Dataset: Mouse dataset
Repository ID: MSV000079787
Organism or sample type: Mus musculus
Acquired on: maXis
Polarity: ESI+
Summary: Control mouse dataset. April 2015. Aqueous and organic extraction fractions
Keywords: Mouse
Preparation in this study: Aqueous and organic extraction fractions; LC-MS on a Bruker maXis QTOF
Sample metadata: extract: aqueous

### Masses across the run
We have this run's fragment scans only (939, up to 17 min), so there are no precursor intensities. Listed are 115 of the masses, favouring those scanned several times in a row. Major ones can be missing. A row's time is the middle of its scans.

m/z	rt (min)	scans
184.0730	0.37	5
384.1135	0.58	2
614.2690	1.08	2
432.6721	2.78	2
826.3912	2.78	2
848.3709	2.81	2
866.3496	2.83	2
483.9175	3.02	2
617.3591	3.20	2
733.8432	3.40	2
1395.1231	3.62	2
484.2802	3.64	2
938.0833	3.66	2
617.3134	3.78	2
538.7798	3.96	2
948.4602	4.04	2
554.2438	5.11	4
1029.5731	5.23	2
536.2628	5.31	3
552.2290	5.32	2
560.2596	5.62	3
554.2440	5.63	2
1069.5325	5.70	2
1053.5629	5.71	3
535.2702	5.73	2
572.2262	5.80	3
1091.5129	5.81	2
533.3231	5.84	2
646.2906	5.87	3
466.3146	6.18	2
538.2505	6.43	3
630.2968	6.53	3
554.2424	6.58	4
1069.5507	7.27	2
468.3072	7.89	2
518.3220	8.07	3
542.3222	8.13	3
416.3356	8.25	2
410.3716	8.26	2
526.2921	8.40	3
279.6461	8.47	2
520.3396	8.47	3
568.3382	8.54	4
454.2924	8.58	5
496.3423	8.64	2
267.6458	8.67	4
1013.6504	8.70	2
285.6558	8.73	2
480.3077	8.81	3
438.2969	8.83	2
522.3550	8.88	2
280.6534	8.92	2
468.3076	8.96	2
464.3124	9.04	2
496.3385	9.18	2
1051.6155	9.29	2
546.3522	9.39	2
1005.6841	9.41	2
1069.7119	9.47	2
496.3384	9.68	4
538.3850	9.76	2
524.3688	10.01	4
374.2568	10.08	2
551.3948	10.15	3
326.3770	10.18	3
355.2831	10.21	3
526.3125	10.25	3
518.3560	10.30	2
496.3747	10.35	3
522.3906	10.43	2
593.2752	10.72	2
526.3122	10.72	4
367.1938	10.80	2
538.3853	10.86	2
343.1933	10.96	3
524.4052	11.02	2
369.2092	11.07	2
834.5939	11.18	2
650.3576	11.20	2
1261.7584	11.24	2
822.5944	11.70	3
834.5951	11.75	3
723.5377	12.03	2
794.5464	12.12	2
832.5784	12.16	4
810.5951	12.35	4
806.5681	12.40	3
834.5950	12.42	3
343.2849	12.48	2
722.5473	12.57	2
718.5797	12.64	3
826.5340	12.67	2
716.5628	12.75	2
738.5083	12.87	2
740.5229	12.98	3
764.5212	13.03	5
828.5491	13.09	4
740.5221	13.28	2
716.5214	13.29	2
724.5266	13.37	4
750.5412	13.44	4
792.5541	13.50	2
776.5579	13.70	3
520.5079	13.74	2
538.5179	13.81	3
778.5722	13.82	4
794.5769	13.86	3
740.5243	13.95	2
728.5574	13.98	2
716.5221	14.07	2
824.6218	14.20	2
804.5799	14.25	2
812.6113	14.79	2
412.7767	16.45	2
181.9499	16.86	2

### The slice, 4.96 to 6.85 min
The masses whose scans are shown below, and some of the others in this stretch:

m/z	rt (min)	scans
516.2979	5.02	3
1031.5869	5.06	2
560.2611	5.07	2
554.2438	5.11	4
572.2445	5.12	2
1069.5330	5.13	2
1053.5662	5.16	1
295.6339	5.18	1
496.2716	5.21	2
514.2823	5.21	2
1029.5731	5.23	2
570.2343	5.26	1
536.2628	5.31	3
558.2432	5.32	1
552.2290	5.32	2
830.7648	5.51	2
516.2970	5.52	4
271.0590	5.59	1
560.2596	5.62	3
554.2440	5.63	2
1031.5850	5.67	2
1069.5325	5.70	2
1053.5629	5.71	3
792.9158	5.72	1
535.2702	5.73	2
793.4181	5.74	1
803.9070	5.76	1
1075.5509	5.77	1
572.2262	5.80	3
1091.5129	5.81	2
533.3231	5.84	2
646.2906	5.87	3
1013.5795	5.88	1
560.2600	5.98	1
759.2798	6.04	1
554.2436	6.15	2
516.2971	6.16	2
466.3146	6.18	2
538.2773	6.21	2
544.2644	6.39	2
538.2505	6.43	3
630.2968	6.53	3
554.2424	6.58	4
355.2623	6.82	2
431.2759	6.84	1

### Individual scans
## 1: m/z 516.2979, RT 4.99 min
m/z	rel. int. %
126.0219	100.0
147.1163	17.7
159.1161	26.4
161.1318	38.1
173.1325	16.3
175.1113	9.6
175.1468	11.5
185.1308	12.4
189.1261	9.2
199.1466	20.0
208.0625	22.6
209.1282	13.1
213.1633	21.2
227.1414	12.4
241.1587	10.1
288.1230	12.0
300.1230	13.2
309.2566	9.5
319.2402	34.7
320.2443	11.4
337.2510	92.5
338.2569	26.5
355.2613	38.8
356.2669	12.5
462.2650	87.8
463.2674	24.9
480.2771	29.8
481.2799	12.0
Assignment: Likely formula C26H45NO7S ([M+H]+, ion C26H46NO7S+).
Peak assignments: m/z 126.0219 C2H8NO3S+; m/z 147.1163 C11H15+; m/z 159.1161 C12H15+; m/z 161.1318 C12H17+; m/z 173.1325 C13H17+; m/z 175.1113 C12H15O+; m/z 175.1468 C13H19+; m/z 185.1308 C14H17+; m/z 189.1261 C13H17O+; m/z 199.1466 C15H19+; m/z 208.0625 C7H14NO4S+; m/z 213.1633 C16H21+; m/z 227.1414 C16H19O+; m/z 241.1587 C17H21O+; m/z 288.1230 C13H22NO4S+; m/z 309.2566 C23H33+; m/z 319.2402 C24H31+; m/z 337.2510 C24H33O+; m/z 355.2613 C24H35O2+; m/z 462.2650 C26H40NO4S+; m/z 480.2771 C26H42NO5S+

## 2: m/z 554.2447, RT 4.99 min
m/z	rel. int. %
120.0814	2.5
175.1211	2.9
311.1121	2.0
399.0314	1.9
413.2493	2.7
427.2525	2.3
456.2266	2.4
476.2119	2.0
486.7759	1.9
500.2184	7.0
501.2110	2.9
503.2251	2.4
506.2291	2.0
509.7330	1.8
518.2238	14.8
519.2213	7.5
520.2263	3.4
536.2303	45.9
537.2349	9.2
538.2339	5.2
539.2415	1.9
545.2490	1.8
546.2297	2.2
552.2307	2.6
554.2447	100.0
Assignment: Neutral losses: H2O to 536.2303, 2 H2O to 518.2238. No confident formula. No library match.

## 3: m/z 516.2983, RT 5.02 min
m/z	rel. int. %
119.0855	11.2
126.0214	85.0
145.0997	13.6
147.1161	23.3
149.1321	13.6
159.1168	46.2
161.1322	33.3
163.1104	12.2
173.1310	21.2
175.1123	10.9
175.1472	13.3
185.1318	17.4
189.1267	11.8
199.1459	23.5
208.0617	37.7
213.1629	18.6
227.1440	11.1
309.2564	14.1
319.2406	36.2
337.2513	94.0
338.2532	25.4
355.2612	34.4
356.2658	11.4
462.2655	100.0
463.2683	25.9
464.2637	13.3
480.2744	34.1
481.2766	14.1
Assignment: Likely formula C26H45NO7S ([M+H]+, ion C26H46NO7S+).
Peak assignments: m/z 119.0855 C9H11+; m/z 126.0214 C2H8NO3S+; m/z 145.0997 C11H13+; m/z 147.1161 C11H15+; m/z 149.1321 C11H17+; m/z 159.1168 C12H15+; m/z 161.1322 C12H17+; m/z 163.1104 C11H15O+; m/z 173.1310 C13H17+; m/z 175.1123 C12H15O+; m/z 175.1472 C13H19+; m/z 185.1318 C14H17+; m/z 189.1267 C13H17O+; m/z 199.1459 C15H19+; m/z 208.0617 C7H14NO4S+; m/z 213.1629 C16H21+; m/z 309.2564 C23H33+; m/z 319.2406 C24H31+; m/z 337.2513 C24H33O+; m/z 355.2612 C24H35O2+; m/z 462.2655 C26H40NO4S+; m/z 464.2637 C22H42NO7S+; m/z 480.2744 C26H42NO5S+

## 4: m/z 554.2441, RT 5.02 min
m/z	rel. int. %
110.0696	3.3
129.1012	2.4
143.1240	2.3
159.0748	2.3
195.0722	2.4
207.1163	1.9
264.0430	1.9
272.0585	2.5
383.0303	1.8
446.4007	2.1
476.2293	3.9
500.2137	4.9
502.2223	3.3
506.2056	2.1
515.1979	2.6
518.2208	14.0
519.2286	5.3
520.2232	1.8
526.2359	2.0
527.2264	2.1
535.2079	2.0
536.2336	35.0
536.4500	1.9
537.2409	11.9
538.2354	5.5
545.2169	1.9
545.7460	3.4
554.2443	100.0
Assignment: Neutral losses: H2O to 536.2336, 2 H2O to 518.2208, 3 H2O to 500.2137. No confident formula. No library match.

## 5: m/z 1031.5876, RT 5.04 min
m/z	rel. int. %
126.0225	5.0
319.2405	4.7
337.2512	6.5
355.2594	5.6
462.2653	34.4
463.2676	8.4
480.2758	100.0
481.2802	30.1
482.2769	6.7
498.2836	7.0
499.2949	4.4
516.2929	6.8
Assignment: Elutes with scan 1, and together they fit one molecule, C26H45NO7S, as [M+H]+ there and [2M+H]+ here. That would make the ion C52H91N2O14S2+.
Peak assignments: m/z 126.0225 C2H8NO3S+

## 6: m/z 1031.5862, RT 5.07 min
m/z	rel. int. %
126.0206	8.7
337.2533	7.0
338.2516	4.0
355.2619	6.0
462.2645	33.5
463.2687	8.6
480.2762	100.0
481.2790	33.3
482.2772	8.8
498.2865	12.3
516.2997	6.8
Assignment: Elutes with scan 1, and the two masses fit one molecule, C26H45NO7S, as [M+H]+ there and [2M+H]+ here. That would make the ion C52H91N2O14S2+.
Peak assignments: m/z 126.0206 C2H8NO3S+

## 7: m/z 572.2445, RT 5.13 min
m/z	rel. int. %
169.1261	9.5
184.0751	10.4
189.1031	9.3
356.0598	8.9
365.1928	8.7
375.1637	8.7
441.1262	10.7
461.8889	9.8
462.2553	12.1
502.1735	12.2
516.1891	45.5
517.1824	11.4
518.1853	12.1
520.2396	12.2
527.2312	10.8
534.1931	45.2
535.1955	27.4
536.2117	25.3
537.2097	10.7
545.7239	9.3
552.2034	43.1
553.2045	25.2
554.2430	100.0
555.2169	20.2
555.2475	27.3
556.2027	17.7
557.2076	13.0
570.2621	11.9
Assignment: Neutral losses: NH3 to 555.2169, H2O + NH3 to 537.2097. No confident formula. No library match.

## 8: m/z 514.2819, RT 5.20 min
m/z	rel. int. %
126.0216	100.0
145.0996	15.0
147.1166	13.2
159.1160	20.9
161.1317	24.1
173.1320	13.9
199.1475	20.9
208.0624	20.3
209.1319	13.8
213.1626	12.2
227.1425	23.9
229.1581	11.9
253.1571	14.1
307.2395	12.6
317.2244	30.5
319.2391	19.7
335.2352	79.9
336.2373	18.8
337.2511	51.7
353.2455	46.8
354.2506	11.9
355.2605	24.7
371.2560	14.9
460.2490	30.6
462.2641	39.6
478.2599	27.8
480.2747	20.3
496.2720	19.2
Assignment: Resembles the [M+H-H2O]+ spectrum of taurohyocholic acid (CC(CCC(=O)NCCS(=O)(=O)O)C1CCC2C3C(O)C(O)C4CC(O)CCC4(C)C3CCC12C, m/z 498.2884); the precursor differs by +O. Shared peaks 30, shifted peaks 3. Ion formula C26H44NO7S+. The formula is firmer than the structure.
Peak assignments: m/z 126.0216 C2H8NO3S+; m/z 145.0996 C11H13+; m/z 147.1166 C11H15+; m/z 159.1160 C12H15+; m/z 161.1317 C12H17+; m/z 173.1320 C13H17+; m/z 199.1475 C15H19+; m/z 208.0624 C7H14NO4S+; m/z 209.1319 C16H17+; m/z 213.1626 C16H21+; m/z 227.1425 C16H19O+; m/z 229.1581 C16H21O+; m/z 319.2391 C24H31+; m/z 335.2352 C24H31O+; m/z 337.2511 C24H33O+; m/z 353.2455 C24H33O2+; m/z 355.2605 C24H35O2+; m/z 371.2560 C24H35O3+; m/z 478.2599 C26H40NO5S+; m/z 496.2720 C26H42NO6S+

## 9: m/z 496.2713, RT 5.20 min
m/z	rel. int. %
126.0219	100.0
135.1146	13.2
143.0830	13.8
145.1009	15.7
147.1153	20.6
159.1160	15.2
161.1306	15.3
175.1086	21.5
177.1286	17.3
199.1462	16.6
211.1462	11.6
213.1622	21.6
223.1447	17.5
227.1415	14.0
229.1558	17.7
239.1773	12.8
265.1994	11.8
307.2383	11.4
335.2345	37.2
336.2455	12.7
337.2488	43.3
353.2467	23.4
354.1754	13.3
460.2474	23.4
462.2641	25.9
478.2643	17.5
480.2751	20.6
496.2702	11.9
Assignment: The ion is C26H42NO6S+.
Peak assignments: m/z 126.0219 C2H8NO3S+; m/z 145.1009 C11H13+; m/z 147.1153 C11H15+; m/z 159.1160 C12H15+; m/z 161.1306 C12H17+; m/z 177.1286 C9H21OS+; m/z 199.1462 C15H19+; m/z 211.1462 C16H19+; m/z 213.1622 C16H21+; m/z 227.1415 C16H19O+; m/z 229.1558 C16H21O+; m/z 239.1773 C18H23+; m/z 307.2383 C23H31+; m/z 335.2345 C24H31O+; m/z 337.2488 C24H33O+; m/z 460.2474 C26H38NO4S+; m/z 478.2643 C26H40NO5S+; m/z 496.2702 C26H42NO6S+ precursor

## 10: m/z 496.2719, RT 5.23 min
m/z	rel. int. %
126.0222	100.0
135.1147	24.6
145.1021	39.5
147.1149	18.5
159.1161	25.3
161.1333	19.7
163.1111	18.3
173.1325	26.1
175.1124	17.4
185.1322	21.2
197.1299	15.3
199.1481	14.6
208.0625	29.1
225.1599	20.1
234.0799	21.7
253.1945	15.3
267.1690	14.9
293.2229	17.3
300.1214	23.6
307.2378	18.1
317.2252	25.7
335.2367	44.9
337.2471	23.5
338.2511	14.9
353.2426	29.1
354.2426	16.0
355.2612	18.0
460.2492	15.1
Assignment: The ion is C26H42NO6S+.
Peak assignments: m/z 126.0222 C2H8NO3S+; m/z 147.1149 C11H15+; m/z 159.1161 C12H15+; m/z 163.1111 C11H15O+; m/z 173.1325 C13H17+; m/z 175.1124 C12H15O+; m/z 185.1322 C14H17+; m/z 197.1299 C15H17+; m/z 199.1481 C15H19+; m/z 208.0625 C7H14NO4S+; m/z 234.0799 C9H16NO4S+; m/z 253.1945 C19H25+; m/z 293.2229 C22H29+; m/z 307.2378 C23H31+; m/z 317.2252 C24H29+; m/z 355.2612 C24H35O2+; m/z 460.2492 C26H38NO4S+

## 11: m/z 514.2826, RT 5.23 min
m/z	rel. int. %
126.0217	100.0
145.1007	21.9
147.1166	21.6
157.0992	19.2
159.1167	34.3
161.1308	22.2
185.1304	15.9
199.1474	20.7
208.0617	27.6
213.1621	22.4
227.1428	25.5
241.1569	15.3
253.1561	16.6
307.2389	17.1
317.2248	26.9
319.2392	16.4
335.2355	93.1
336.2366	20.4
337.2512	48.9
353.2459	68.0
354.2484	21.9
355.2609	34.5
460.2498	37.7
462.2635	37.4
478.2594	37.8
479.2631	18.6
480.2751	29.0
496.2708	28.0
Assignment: Best ion formula, uncertain: C26H44NO7S+.
Peak assignments: m/z 126.0217 C2H8NO3S+; m/z 145.1007 C11H13+; m/z 147.1166 C11H15+; m/z 157.0992 C12H13+; m/z 159.1167 C12H15+; m/z 161.1308 C12H17+; m/z 185.1304 C14H17+; m/z 199.1474 C15H19+; m/z 208.0617 C7H14NO4S+; m/z 213.1621 C16H21+; m/z 227.1428 C16H19O+; m/z 241.1569 C17H21O+; m/z 253.1561 C18H21O+; m/z 307.2389 C23H31+; m/z 317.2248 C24H29+; m/z 319.2392 C24H31+; m/z 335.2355 C24H31O+; m/z 337.2512 C24H33O+; m/z 353.2459 C24H33O2+; m/z 355.2609 C24H35O2+; m/z 460.2498 C26H38NO4S+; m/z 478.2594 C26H40NO5S+; m/z 496.2708 C26H42NO6S+

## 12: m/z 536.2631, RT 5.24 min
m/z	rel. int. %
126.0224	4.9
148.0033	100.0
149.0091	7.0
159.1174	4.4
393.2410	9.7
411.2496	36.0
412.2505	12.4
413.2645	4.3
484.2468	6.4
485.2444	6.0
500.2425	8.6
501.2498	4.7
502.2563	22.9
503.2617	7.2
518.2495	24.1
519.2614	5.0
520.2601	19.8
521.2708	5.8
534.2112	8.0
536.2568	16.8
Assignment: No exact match. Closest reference: taurohyocholic acid, CC(CCC(=O)NCCS(=O)(=O)O)C1CCC2C3C(O)C(O)C4CC(O)CCC4(C)C3CCC12C ([M+Na]+ 538.2809), shifted by -2.0157 (-H2). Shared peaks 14, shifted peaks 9. Likely C26H43NO7S, observed as [M+Na]+. The scaffold is a hypothesis.
Peak assignments: m/z 126.0224 C2H8NO3S+; m/z 159.1174 C12H15+; m/z 518.2495 C26H41NNaO6S+; m/z 536.2568 C26H43NNaO7S+ precursor

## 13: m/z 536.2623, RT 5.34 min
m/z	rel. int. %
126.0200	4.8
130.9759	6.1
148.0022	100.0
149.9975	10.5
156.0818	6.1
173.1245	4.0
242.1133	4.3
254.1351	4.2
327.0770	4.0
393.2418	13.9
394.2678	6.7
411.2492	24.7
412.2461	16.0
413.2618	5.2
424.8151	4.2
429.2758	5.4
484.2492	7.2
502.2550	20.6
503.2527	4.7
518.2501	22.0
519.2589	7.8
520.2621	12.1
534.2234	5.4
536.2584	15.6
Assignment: Likely formula C26H43NO7S ([M+Na]+, ion C26H43NNaO7S+).
Peak assignments: m/z 126.0200 C2H8NO3S+; m/z 130.9759 C2H4NaO3S+; m/z 149.9975 C5H5NNaOS+; m/z 156.0818 C6H15NNaS+; m/z 242.1133 C13H17NNaO2+; m/z 254.1351 C11H21NNaO4+; m/z 394.2678 C24H37NNaO2+; m/z 413.2618 C24H38NaO4+; m/z 429.2758 C25H42NaO2S+; m/z 518.2501 C26H41NNaO6S+; m/z 536.2584 C26H43NNaO7S+ precursor

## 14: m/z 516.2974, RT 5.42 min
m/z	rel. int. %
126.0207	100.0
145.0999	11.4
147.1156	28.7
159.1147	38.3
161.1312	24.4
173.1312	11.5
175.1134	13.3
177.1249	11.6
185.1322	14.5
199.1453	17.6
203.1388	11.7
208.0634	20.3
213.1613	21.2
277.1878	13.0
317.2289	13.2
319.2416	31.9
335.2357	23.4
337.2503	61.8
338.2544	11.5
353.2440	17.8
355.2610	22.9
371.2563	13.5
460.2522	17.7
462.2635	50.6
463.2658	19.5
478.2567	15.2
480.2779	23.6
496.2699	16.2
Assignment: Likely formula C26H45NO7S ([M+H]+, ion C26H46NO7S+).
Peak assignments: m/z 126.0207 C2H8NO3S+; m/z 145.0999 C11H13+; m/z 147.1156 C11H15+; m/z 159.1147 C12H15+; m/z 161.1312 C12H17+; m/z 173.1312 C13H17+; m/z 175.1134 C9H19OS+; m/z 185.1322 C14H17+; m/z 208.0634 C7H14NO4S+; m/z 213.1613 C16H21+; m/z 335.2357 C24H31O+; m/z 337.2503 C24H33O+; m/z 353.2440 C24H33O2+; m/z 355.2610 C24H35O2+; m/z 371.2563 C24H35O3+; m/z 462.2635 C26H40NO4S+; m/z 480.2779 C26H42NO5S+

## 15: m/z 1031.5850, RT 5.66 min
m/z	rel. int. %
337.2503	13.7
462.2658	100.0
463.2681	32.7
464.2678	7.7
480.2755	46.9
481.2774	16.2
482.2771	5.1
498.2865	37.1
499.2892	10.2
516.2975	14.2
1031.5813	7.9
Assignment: The ion is C52H91N2O14S2+.

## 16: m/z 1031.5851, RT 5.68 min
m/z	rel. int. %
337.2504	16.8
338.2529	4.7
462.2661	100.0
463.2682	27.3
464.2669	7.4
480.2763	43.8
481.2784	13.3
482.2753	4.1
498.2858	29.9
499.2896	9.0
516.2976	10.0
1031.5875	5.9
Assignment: The ion is C52H91N2O14S2+.

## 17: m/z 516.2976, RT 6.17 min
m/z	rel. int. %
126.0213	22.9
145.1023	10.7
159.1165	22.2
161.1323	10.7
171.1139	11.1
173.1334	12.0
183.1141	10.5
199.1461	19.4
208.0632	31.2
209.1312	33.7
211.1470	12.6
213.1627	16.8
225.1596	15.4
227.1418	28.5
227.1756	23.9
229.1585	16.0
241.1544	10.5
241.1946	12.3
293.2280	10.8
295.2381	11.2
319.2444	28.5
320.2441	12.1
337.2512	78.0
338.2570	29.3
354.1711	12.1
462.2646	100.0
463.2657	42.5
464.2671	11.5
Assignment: Formula C26H45NO7S, ion [M+H]+. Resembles Taurocholic acid (CC(CCC(O)=NCCS(=O)(=O)O)C1CCC2C3C(O)CC4CC(O)CCC4(C)C3CC(O)C12C) but not peak for peak; possibly an isomer.
Peak assignments: m/z 126.0213 C2H8NO3S+; m/z 159.1165 C12H15+; m/z 199.1461 C15H19+; m/z 208.0632 C7H14NO4S+; m/z 209.1312 C16H17+; m/z 211.1470 C16H19+; m/z 213.1627 C16H21+; m/z 227.1418 C16H19O+; m/z 229.1585 C16H21O+; m/z 241.1946 C18H25+; m/z 293.2280 C19H33S+; m/z 320.2441 C16H34NO5+; m/z 337.2512 C24H33O+; m/z 462.2646 C26H40NO4S+

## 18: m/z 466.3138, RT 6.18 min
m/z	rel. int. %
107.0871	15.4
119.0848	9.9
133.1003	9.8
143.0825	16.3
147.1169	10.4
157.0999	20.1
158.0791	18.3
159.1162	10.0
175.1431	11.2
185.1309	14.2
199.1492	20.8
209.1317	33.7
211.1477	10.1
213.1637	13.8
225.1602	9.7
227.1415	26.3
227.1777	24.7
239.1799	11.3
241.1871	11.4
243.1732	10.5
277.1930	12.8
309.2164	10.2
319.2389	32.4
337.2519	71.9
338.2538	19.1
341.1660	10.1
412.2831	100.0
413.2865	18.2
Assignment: Level 3: C26H43NO6 | [M+H]+ | glycocholic acid or isomer | CC(CCC(=O)NCC(=O)O)C1CCC2C3C(O)CC4CC(O)CCC4(C)C3CC(O)C12C.
Peak assignments: m/z 119.0848 C9H11+; m/z 133.1003 C10H13+; m/z 147.1169 C11H15+; m/z 157.0999 C12H13+; m/z 158.0791 C7H12NO3+; m/z 159.1162 C12H15+; m/z 185.1309 C14H17+; m/z 209.1317 C16H17+; m/z 211.1477 C16H19+; m/z 213.1637 C16H21+; m/z 227.1415 C16H19O+; m/z 227.1777 C17H23+; m/z 239.1799 C18H23+; m/z 319.2389 C24H31+; m/z 337.2519 C24H33O+; m/z 412.2831 C26H38NO3+

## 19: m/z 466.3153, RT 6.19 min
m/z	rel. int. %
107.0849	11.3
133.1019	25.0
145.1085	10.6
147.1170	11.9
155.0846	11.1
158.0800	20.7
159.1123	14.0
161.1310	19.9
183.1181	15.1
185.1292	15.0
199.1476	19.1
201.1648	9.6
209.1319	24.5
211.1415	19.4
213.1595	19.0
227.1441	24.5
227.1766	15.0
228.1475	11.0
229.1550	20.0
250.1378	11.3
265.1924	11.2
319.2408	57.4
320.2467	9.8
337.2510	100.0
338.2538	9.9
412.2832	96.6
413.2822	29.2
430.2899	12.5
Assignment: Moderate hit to glycocholic acid, CC(CCC(=O)NCC(=O)O)C1CCC2C3C(O)CC4CC(O)CCC4(C)C3CC(O)C12C; C26H43NO6 as [M+H]+. The formula is firmer than the structure. Alternative with the same formula: glycohyocholic acid (CC(CCC(=O)NCC(=O)O)C1CCC2C3C(O)C(O)C4CC(O)CCC4(C)C3CCC12C).
Peak assignments: m/z 107.0849 C8H11+; m/z 133.1019 C10H13+; m/z 147.1170 C11H15+; m/z 158.0800 C7H12NO3+; m/z 161.1310 C12H17+; m/z 199.1476 C15H19+; m/z 209.1319 C16H17+; m/z 227.1441 C16H19O+; m/z 227.1766 C17H23+; m/z 319.2408 C24H31+; m/z 337.2510 C24H33O+; m/z 412.2832 C26H38NO3+

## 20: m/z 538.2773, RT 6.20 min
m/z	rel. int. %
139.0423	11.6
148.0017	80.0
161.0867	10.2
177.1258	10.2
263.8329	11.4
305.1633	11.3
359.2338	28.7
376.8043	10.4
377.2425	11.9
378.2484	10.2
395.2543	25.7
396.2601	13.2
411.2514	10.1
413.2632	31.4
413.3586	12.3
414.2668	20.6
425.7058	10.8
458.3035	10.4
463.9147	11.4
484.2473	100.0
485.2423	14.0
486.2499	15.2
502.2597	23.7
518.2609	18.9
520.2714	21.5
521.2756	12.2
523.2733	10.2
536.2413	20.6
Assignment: Comes out with scan 17, and the two masses fit one molecule, C26H45NO7S, as [M+H]+ there and [M+Na]+ here. [M+Na]+ of C26H45NO7S: Taurocholic acid, CC(CCC(=O)NCCS(=O)(=O)O)C1CCC2C3C(O)CC4CC(O)CCC4(C)C3CC(O)C12C, or an isomer much like it. Likely class: Steroids and steroid derivatives.
Possible structures for C26H45NO7S [M+Na]+ (probability): Taurocholic acid, CC(CCC(=O)NCCS(=O)(=O)O)C1CCC2C3C(O)CC4CC(O)CCC4(C)C3CC(O)C12C: 0.30; CC(CCC(=O)NCCS(=O)(=O)O)C1CCC2C3(O)CCC4CC(O)CCC4(C)C3CC(O)C12C: 0.08; CC(CCC(=O)NCCS(=O)(=O)O)C1CCC2C3CC(O)C4CC(O)CCC4(C)C3CC(O)C12C: 0.08; CC(CCC(=O)NCCS(=O)(=O)O)C1CCC2C3C(O)CC4CC(O)CCC4(C)C3C(O)CC12C: 0.05; not listed: 0.49
Peak assignments: m/z 139.0423 C4H11O3S+; m/z 378.2484 C18H36NO7+; m/z 413.2632 C24H38NaO4+; m/z 520.2714 C26H43NNaO6S+

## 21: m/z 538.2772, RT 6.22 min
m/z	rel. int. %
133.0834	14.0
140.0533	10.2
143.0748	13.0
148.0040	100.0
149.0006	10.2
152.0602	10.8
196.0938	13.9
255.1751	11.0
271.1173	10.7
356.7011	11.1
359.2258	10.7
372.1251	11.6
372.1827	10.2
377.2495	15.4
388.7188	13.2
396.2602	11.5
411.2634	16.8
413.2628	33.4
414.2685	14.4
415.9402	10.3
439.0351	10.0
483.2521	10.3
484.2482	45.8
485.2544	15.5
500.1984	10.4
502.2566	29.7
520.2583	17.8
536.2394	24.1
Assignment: Elutes with scan 17, and together they fit one molecule, C26H45NO7S, as [M+H]+ there and [M+Na]+ here. Tentatively Taurocholic acid, CC(CCC(=O)NCCS(=O)(=O)O)C1CCC2C3C(O)CC4CC(O)CCC4(C)C3CC(O)C12C or a related isomer (C26H45NO7S, [M+Na]+).
Peak assignments: m/z 148.0040 C2H7NNaO3S+; m/z 196.0938 C8H15NNaO3+; m/z 413.2628 C24H38NaO4+

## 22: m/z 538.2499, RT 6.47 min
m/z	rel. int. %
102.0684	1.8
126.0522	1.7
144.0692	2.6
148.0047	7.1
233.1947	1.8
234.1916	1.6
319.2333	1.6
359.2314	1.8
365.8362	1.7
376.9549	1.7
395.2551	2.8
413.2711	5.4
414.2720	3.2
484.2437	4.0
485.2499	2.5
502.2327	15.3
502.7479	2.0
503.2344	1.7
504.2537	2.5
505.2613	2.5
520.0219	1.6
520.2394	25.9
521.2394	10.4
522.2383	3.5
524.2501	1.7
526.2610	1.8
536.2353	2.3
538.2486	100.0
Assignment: Precursor ion composition C27H34FN7O2P+; no structure assigned.

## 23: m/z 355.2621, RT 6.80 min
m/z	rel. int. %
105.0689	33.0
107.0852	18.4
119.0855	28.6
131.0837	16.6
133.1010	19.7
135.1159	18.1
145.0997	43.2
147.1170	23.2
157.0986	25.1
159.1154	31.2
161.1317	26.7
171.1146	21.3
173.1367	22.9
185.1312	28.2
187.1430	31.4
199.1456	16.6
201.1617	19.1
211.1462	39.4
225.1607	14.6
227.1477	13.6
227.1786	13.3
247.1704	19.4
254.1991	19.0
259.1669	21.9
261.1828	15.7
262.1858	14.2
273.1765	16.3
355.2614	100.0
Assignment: Best ion formula, uncertain: C24H35O2+.
Peak assignments: m/z 105.0689 C8H9+; m/z 107.0852 C8H11+; m/z 119.0855 C9H11+; m/z 131.0837 C10H11+; m/z 133.1010 C10H13+; m/z 135.1159 C10H15+; m/z 145.0997 C11H13+; m/z 147.1170 C11H15+; m/z 159.1154 C12H15+; m/z 161.1317 C12H17+; m/z 171.1146 C13H15+; m/z 185.1312 C14H17+; m/z 199.1456 C15H19+; m/z 201.1617 C15H21+; m/z 211.1462 C16H19+; m/z 225.1607 C17H21+; m/z 227.1786 C17H23+; m/z 247.1704 C16H23O2+; m/z 259.1669 C17H23O2+; m/z 261.1828 C17H25O2+; m/z 355.2614 C24H35O2+ precursor

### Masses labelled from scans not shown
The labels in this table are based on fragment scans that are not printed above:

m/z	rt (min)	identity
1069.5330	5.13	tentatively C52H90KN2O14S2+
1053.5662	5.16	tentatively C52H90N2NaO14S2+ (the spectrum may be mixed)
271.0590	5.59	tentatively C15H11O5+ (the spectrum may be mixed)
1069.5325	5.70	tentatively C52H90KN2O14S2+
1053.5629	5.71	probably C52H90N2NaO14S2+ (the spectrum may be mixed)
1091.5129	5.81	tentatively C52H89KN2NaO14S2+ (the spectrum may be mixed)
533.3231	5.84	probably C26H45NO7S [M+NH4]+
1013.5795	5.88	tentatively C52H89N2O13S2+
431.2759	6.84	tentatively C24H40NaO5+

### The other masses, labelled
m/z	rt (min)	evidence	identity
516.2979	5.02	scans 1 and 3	probably C26H45NO7S [M+H]+
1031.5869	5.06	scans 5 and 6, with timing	probably [2M+H]+ of the molecule that gives 516.2979 (C26H45NO7S)
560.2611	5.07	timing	probably [M+2Na-H]+ of the molecule that gives 516.2979 (C26H45NO7S)
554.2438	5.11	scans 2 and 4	unknown
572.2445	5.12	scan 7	unknown
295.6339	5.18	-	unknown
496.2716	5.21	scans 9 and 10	C26H42NO6S+
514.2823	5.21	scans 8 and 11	C26H44NO7S+
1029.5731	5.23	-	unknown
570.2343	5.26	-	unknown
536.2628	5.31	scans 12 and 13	probably C26H43NO7S [M+Na]+
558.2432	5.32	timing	probably [M+2Na-H]+ of the molecule that gives 536.2628 (C26H43NO7S)
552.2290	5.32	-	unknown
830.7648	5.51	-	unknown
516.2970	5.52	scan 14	probably C26H45NO7S [M+H]+
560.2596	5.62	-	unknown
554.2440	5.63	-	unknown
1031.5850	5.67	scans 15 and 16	C52H91N2O14S2+
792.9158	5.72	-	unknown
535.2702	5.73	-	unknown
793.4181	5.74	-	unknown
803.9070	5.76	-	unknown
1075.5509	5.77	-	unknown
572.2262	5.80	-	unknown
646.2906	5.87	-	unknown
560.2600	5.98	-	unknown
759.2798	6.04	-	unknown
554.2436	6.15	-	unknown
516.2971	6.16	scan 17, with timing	probably [M+H]+ of the molecule that gives 538.2773 (Taurocholic acid or an isomer)
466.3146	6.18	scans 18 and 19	tentatively glycocholic acid or an isomer, C26H43NO6 [M+H]+
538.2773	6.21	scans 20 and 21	Taurocholic acid or an isomer, C26H45NO7S [M+Na]+
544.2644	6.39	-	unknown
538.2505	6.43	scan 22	C27H34FN7O2P+
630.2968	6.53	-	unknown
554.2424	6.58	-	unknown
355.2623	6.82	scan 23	tentatively C24H35O2+

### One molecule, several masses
- At 5.02 min, 3 masses probably come from one molecule, C26H45NO7S: 516.2979 [M+H]+, 560.2611 [M+2Na-H]+ and 1031.5869 [2M+H]+.
- At 5.31 min, 2 masses probably come from one molecule, C26H43NO7S: 536.2628 [M+Na]+ and 558.2432 [M+2Na-H]+.
- At 6.21 min, 2 masses probably come from one molecule, Taurocholic acid or an isomer (C26H45NO7S): 538.2773 [M+Na]+ and 516.2971 [M+H]+.